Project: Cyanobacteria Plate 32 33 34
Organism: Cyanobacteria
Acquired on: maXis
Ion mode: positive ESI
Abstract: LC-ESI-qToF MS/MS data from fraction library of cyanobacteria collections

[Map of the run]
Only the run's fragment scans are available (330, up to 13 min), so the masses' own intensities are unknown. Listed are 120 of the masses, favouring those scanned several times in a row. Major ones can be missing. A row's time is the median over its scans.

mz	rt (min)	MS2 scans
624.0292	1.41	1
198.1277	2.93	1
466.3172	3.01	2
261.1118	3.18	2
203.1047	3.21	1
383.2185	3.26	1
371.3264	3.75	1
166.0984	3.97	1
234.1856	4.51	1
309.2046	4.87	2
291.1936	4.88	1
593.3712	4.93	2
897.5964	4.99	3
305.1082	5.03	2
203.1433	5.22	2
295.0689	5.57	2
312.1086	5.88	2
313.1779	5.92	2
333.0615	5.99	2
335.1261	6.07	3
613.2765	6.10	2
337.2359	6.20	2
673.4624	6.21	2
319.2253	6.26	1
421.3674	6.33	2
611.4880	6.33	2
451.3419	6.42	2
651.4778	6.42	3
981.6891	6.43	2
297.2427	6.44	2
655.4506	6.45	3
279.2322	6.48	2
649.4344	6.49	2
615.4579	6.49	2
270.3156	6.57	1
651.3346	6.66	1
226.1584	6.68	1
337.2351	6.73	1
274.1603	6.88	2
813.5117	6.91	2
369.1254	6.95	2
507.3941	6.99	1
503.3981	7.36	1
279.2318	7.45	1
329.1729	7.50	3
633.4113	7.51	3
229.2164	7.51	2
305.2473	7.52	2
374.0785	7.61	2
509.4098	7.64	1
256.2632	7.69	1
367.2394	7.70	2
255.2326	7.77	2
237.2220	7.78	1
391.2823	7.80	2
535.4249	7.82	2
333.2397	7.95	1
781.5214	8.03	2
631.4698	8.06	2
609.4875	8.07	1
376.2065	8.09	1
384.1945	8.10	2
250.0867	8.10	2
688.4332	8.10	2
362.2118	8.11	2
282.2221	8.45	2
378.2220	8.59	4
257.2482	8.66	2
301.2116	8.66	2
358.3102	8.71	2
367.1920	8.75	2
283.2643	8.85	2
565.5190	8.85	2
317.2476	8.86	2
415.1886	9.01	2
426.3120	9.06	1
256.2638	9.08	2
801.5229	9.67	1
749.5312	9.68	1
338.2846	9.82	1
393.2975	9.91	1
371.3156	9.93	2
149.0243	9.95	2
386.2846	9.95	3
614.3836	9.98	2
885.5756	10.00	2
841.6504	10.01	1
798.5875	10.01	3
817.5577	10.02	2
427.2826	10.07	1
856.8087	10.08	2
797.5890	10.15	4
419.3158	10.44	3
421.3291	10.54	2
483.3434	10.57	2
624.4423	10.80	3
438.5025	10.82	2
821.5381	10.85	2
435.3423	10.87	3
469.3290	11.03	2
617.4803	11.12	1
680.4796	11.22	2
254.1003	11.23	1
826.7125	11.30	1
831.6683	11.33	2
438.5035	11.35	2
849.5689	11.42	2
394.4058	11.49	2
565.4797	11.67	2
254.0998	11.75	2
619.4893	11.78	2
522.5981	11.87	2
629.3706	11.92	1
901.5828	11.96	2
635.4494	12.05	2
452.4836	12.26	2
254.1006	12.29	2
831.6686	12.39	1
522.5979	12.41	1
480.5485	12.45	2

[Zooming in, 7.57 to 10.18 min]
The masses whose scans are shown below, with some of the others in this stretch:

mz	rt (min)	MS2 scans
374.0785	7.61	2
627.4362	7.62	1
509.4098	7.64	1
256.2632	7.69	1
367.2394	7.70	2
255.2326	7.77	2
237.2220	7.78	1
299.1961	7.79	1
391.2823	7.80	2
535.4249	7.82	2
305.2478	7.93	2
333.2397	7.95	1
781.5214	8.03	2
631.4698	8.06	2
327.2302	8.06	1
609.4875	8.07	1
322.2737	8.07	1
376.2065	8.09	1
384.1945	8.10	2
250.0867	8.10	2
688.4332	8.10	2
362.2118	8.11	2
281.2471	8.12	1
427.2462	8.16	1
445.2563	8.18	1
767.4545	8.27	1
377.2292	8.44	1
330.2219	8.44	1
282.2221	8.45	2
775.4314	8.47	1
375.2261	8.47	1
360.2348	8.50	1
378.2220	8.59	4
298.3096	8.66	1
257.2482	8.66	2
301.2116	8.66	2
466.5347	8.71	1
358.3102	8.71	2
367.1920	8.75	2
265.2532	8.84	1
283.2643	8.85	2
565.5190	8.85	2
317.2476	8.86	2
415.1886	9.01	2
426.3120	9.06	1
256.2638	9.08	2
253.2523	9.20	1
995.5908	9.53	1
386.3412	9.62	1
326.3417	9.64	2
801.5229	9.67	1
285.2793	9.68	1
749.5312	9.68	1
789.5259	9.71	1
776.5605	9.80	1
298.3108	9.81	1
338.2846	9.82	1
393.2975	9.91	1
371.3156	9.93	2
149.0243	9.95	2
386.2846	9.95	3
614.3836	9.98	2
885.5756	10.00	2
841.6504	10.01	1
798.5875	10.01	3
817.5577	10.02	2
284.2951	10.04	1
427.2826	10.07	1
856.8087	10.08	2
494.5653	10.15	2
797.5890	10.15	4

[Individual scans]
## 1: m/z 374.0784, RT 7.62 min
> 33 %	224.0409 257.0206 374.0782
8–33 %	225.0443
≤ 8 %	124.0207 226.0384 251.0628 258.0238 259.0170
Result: Likely formula C21H15N3S2 ([M+H]+, ion C21H16N3S2+).

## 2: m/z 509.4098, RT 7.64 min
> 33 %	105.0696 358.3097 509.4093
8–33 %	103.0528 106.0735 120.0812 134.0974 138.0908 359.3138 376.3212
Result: Tentative composition C33H53N2O2+.

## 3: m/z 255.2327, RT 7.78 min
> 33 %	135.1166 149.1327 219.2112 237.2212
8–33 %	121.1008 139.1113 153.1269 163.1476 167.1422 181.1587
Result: The ion is C16H31O2+.

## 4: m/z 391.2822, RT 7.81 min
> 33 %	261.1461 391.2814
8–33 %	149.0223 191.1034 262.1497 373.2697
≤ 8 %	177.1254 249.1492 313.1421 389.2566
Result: Likely formula C22H40O4 ([M+Na]+, ion C22H40NaO4+).

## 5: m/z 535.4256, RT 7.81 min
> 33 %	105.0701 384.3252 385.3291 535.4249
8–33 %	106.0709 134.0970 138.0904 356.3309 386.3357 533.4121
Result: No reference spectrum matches. Formula: undetermined. Small ions: 134.0970 C9H12N+, 105.0701 C8H9+.

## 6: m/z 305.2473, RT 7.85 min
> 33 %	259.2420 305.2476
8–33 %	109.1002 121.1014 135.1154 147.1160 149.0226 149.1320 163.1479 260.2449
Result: Tentatively the lipid FA 20:4 (C20H32O2, [M+H]+). This scan alone may not settle the call.

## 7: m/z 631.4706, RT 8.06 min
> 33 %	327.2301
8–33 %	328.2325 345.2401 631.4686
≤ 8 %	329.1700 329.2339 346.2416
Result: Tentative composition C40H64NaO4+.

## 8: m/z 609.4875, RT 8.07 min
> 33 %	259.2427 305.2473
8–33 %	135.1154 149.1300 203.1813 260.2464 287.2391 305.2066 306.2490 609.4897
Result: Tentatively the lipid FA 20:4 (C20H32O2, [2M+H]+). This ion alone may not settle the call.

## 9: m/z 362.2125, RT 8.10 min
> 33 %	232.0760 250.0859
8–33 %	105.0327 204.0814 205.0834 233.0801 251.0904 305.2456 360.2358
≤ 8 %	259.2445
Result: Likely Octocrylene, CCCCC(CC)COC(=O)C(C#N)=C(c1ccccc1)c1ccccc1 (C24H27NO2, [M+H]+). Class: Benzene and substituted derivatives. This scan alone may not settle the call.
Ranked candidates for C24H27NO2 [M+H]+: Octocrylene, CCCCC(CC)COC(=O)C(C#N)=C(c1ccccc1)c1ccccc1 (90%) | something else (10%)

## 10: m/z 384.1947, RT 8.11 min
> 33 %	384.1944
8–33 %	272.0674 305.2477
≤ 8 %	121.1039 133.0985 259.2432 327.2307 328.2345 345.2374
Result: Comes out with scan 9, and together they fit one molecule, C24H27NO2, as [M+H]+ there and [M+Na]+ here. Tentatively Octocrylene, CCCCC(CC)COC(=O)C(C#N)=C(c1ccccc1)c1ccccc1 (C24H27NO2, [M+Na]+).

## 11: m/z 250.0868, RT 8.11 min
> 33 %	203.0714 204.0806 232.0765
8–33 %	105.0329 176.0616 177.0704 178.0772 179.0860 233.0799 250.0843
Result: Neutral losses: H2O (water) to 232.0765, CH2O2 (formic acid (or H2O + CO)) to 204.0806. Tentative: 2-Cyano-3,3-diphenylacrylic acid (C16H11NO2, [M+H]+), N#CC(C(=O)O)=C(c1ccccc1)c1ccccc1, or a close isomer.

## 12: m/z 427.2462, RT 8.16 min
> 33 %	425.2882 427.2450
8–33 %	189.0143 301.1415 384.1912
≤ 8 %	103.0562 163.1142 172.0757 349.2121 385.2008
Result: Tentative composition C24H36NaO5+.

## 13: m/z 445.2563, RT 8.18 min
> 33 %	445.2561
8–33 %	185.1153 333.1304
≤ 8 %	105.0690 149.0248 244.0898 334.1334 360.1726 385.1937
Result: Fragments: 333.1304 C16H22NaO6+, 185.1153 C8H18NaO3+, 105.0690 C8H9+. Tentative composition C24H38NaO6+. Class: Benzene and substituted derivatives.

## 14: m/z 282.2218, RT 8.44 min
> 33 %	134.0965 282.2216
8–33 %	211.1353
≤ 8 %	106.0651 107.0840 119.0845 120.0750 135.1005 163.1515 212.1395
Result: Likely formula C20H27N ([M+H]+, ion C20H28N+). Class: Benzene and substituted derivatives.
Ranked candidates for C20H27N [M+H]+: N-phenyl-4-(2,4,4-trimethylpentan-2-yl)aniline, CC(C)(C)CC(C)(C)c1ccc(Nc2ccccc2)cc1 (32%) | DBDPA, CC(C)(C)c1ccc(Nc2ccc(C(C)(C)C)cc2)cc1 (4%) | something else (64%)

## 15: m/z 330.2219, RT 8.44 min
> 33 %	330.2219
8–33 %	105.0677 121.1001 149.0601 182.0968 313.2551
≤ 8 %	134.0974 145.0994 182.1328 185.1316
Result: Likely formula C24H27N ([M+H]+, ion C24H28N+).

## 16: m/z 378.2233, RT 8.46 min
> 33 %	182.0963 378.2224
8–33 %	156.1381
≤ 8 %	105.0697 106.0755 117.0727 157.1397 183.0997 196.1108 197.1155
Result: Tentatively 4-(1-phenylethyl)-N-[4-(1-phenylethyl)phenyl]aniline, CC(c1ccccc1)c1ccc(Nc2ccc(C(C)c3ccccc3)cc2)cc1 (C28H27N, [M+H]+). This scan alone may not settle the call.
Ranked candidates for C28H27N [M+H]+: 4-(1-phenylethyl)-N-[4-(1-phenylethyl)phenyl]aniline, CC(c1ccccc1)c1ccc(Nc2ccc(C(C)c3ccccc3)cc2)cc1 (59%) | something else (41%)

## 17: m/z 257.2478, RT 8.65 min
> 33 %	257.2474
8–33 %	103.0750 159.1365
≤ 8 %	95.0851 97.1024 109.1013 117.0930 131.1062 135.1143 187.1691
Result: The ion is C16H33O2+. This scan alone may not settle the call.

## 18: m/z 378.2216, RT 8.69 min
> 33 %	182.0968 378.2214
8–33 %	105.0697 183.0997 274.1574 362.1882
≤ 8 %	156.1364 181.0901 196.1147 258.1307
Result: Likely formula C28H27N ([M+H]+, ion C28H28N+). This scan alone may not settle the call.
Ranked candidates for C28H27N [M+H]+: 4-(1-phenylethyl)-N-[4-(1-phenylethyl)phenyl]aniline, CC(c1ccccc1)c1ccc(Nc2ccc(C(C)c3ccccc3)cc2)cc1 (21%) | 2-(1-phenylethyl)-N-[2-(1-phenylethyl)phenyl]aniline, CC(c1ccccc1)c1ccccc1Nc1ccccc1C(C)c1ccccc1 (8%) | 3-(1-phenylethyl)-N-[3-(1-phenylethyl)phenyl]aniline, CC(c1ccccc1)c1cccc(Nc2cccc(C(C)c3ccccc3)c2)c1 (4%) | something else (67%)

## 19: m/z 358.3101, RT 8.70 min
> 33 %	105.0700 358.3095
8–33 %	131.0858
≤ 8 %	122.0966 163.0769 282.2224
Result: The ion is C24H40NO+. Class: Fatty Acyls.
Ranked candidates for C24H41NO2 [M+H-H2O]+: 9-hydroxy-N-(2-phenylethyl)hexadecanamide, CCCCCCCC(O)CCCCCCCC(=O)NCCc1ccccc1 (24%) | CCCC(O)CCCCCCCCCCCC(=O)NCCc1ccccc1 (in silico) (3%) | O=C(CCCCCCCCCCCCCCCO)NCCc1ccccc1 (in silico) (3%) | something else (70%)

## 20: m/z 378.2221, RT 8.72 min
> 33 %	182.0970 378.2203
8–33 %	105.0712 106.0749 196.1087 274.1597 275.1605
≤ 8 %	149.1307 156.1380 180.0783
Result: Tentative composition C28H28N+. This scan alone may not settle the call.

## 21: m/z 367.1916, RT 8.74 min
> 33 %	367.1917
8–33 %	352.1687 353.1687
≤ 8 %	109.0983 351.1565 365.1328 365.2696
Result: Tentative composition C24H23N4+. This scan alone may not settle the call.

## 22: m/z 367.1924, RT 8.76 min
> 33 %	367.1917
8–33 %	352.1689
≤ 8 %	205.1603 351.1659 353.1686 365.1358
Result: Likely formula C24H22N4 ([M+H]+, ion C24H23N4+).
Ranked candidates for C24H22N4 [M+H]+: Cc1cccc(-c2nc3ccc(-c4ccc5c(c4)nc(C)n5C)cc3n2C)c1 (7%) | Cc1cccc(-c2nc3cc(-c4ccc5c(c4)nc(C)n5C)ccc3n2C)c1 (3%) | something else (90%)

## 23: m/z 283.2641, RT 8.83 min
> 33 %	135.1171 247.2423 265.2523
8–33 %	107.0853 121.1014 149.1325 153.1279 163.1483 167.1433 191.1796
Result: The ion is C18H35O2+.

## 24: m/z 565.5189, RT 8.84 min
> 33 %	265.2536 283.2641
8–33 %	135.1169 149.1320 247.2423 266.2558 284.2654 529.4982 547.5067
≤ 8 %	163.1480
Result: Peaks explained: 529.4982 C36H65O2+, 283.2641 C18H35O2+, 265.2536 C18H33O+, 247.2423 C18H31+, 149.1320 C11H17+, 135.1169 C10H15+. The ion is C36H69O4+. Class: Fatty Acyls.

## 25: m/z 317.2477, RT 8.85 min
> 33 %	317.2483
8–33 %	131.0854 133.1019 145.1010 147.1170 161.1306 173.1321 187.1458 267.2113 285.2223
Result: Tentatively the lipid FA 20:5 methyl ester (C21H32O2, [M+H]+).

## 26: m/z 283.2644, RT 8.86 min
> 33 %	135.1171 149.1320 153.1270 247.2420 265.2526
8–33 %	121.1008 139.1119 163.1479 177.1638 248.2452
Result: Peaks explained: 265.2526 C18H33O+, 247.2420 C18H31+, 135.1171 C10H15+. The ion is C18H35O2+.

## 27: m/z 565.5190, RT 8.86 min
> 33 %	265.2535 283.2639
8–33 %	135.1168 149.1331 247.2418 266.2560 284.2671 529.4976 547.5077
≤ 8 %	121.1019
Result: Peaks explained: 283.2639 C18H35O2+, 265.2535 C18H33O+. The ion is C36H69O4+. Class: Fatty Acyls.

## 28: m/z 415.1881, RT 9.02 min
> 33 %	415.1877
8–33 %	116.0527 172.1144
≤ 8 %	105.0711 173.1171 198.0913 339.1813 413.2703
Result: Tentative composition C18H36N2NaOS3+. This ion alone may not settle the call.

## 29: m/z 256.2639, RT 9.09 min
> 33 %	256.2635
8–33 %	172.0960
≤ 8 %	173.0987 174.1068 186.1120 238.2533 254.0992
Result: Tentative composition C16H34NO+.

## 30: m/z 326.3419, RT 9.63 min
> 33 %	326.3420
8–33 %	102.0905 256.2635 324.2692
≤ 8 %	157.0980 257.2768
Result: Peaks explained: 256.2635 C16H34NO+, 102.0905 C5H12NO+. Likely amylamine-C16:0, CCCCCCCCCCCCCCCC(=O)NCCCCC or a close isomer (C21H43NO, [M+H]+).
Ranked candidates for C21H43NO [M+H]+: amylamine-C16:0, CCCCCCCCCCCCCCCC(=O)NCCCCC (40%) | N-pentan-3-ylhexadecanamide, CCCCCCCCCCCCCCCC(=O)NC(CC)CC (7%) | N-(3-methylbutyl)hexadecanamide, CCCCCCCCCCCCCCCC(=O)NCCC(C)C (4%) | something else (49%)

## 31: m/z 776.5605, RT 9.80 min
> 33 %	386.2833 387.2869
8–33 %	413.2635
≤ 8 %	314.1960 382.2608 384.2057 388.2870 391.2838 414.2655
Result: Tentative composition C45H79NO7P+. Class: Glycerophospholipids.

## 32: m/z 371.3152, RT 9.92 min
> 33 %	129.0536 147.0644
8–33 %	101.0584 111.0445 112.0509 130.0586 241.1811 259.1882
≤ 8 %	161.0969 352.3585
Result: Formula C22H42O4, ion [M+H]+. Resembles Di(2-ethylhexyl) adipate (C(C)C(CCCC)COC(=O)CCCCC(=O)OCC(CC)CCCC) but not peak for peak; possibly an isomer. Compound class: Fatty Acyls.

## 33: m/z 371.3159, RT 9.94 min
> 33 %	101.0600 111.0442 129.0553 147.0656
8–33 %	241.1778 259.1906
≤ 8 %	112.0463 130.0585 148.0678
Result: Fragment formulas: 259.1906 C14H27O4+, 147.0656 C6H11O4+, 129.0553 C6H9O3+, 111.0442 C6H7O2+, 101.0600 C5H9O2+. Level 3: C22H42O4 | [M+H]+ | Di(2-ethylhexyl) adipate or isomer | CCC(CCCC)COC(=O)CCCCC(=O)OCC(CC)CCCC

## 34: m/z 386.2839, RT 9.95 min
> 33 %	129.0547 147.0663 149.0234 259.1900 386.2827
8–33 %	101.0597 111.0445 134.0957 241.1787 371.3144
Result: The ion is C28H36N+. This scan alone may not settle the call. Some main peaks are unassigned, so the spectrum may be mixed.

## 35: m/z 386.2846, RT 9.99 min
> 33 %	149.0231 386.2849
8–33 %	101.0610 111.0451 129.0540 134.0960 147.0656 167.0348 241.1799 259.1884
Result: The ion is C28H36N+. This scan alone may not settle the call. Some main peaks are unassigned, so the spectrum may be mixed.

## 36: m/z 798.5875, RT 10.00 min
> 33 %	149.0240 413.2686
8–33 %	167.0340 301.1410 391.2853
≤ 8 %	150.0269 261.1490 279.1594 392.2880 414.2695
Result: Tentative composition C48H80NO8+. This ion alone may not settle the call.

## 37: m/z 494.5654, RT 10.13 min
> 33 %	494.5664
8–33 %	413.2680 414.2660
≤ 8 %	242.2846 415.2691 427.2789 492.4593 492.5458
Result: Tentative composition C34H72N+. This scan alone may not settle the call.

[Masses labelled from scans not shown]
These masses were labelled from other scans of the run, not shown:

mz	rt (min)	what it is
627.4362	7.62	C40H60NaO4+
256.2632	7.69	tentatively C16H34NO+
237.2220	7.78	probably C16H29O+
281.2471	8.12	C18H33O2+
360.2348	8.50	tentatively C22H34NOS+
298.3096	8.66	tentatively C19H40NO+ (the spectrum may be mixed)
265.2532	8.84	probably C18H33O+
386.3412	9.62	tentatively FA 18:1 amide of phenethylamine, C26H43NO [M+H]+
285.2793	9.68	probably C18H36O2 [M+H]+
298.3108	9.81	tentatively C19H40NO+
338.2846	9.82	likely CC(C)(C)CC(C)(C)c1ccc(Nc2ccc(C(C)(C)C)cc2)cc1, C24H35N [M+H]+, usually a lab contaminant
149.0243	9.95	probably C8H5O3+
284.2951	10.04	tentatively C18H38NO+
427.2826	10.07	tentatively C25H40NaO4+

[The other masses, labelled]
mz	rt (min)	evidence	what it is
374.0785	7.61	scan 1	probably C21H15N3S2 [M+H]+
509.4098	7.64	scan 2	tentatively C33H53N2O2+
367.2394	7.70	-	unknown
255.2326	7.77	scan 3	C16H31O2+
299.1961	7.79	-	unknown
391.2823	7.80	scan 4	probably C22H40O4 [M+Na]+
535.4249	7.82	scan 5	unknown
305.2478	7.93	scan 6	tentatively FA 20:4, C20H32O2 [M+H]+
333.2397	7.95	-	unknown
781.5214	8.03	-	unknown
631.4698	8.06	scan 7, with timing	probably [2M+Na]+ of the molecule that gives 609.4875 (tentatively FA 20:4)
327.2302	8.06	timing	probably [M+Na]+ of the molecule that gives 609.4875 (tentatively FA 20:4)
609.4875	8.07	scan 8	tentatively FA 20:4, C20H32O2 [2M+H]+
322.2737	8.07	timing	probably [M+NH4]+ of the molecule that gives 609.4875 (tentatively FA 20:4)
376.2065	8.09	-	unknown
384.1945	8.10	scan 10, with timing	probably [M+Na]+ of the molecule that gives 362.2118 (likely Octocrylene), usually a lab contaminant
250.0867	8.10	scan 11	tentatively 2-Cyano-3,3-diphenylacrylic acid or an isomer, C16H11NO2 [M+H]+
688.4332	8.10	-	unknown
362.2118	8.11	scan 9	likely Octocrylene, C24H27NO2 [M+H]+, usually a lab contaminant
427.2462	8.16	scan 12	tentatively C24H36NaO5+
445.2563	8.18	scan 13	tentatively C24H38NaO6+
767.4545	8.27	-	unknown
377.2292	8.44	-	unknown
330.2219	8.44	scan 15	probably C24H27N [M+H]+
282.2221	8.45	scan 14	probably C20H27N [M+H]+
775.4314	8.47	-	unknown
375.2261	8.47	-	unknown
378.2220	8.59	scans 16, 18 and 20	tentatively 4-(1-phenylethyl)-N-[4-(1-phenylethyl)phenyl]aniline, C28H27N [M+H]+, usually a lab contaminant
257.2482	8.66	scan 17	probably C16H33O2+
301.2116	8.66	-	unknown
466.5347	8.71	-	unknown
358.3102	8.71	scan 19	C24H40NO+
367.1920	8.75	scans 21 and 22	probably C24H22N4 [M+H]+
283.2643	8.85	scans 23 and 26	C18H35O2+
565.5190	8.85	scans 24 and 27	C36H69O4+
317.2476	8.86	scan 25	tentatively FA 20:5 methyl ester, C21H32O2 [M+H]+
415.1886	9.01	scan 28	tentatively C18H36N2NaOS3+
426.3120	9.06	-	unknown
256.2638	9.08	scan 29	tentatively C16H34NO+
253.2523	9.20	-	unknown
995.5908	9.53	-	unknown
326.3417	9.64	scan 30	likely amylamine-C16:0 or an isomer, C21H43NO [M+H]+, usually a lab contaminant
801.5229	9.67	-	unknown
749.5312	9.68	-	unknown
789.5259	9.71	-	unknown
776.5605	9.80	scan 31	tentatively C45H79NO7P+
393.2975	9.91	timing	probably [M+Na]+ of the molecule that gives 371.3156 (tentatively Di(2-ethylhexyl) adipate or an isomer), usually a lab contaminant
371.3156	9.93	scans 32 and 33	tentatively Di(2-ethylhexyl) adipate or an isomer, C22H42O4 [M+H]+, usually a lab contaminant
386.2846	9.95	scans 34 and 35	probably C28H36N+ (the spectrum may be mixed)
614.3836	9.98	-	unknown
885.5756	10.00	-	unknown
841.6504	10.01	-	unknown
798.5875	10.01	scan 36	tentatively C48H80NO8+
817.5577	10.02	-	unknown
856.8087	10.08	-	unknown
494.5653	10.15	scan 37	tentatively C34H72N+
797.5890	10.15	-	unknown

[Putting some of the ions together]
- At 8.07 min, 4 masses probably come from one molecule, tentatively FA 20:4 (C20H32O2): 609.4875 [2M+H]+, 327.2302 [M+Na]+, 322.2737 [M+NH4]+ and 631.4698 [2M+Na]+.
- At 8.11 min, 2 masses probably come from one molecule, likely Octocrylene (C24H27NO2), usually a lab contaminant: 362.2118 [M+H]+ and 384.1945 [M+Na]+.
- At 9.93 min, 2 masses probably come from one molecule, tentatively Di(2-ethylhexyl) adipate or an isomer (C22H42O4), usually a lab contaminant: 371.3156 [M+H]+ and 393.2975 [M+Na]+.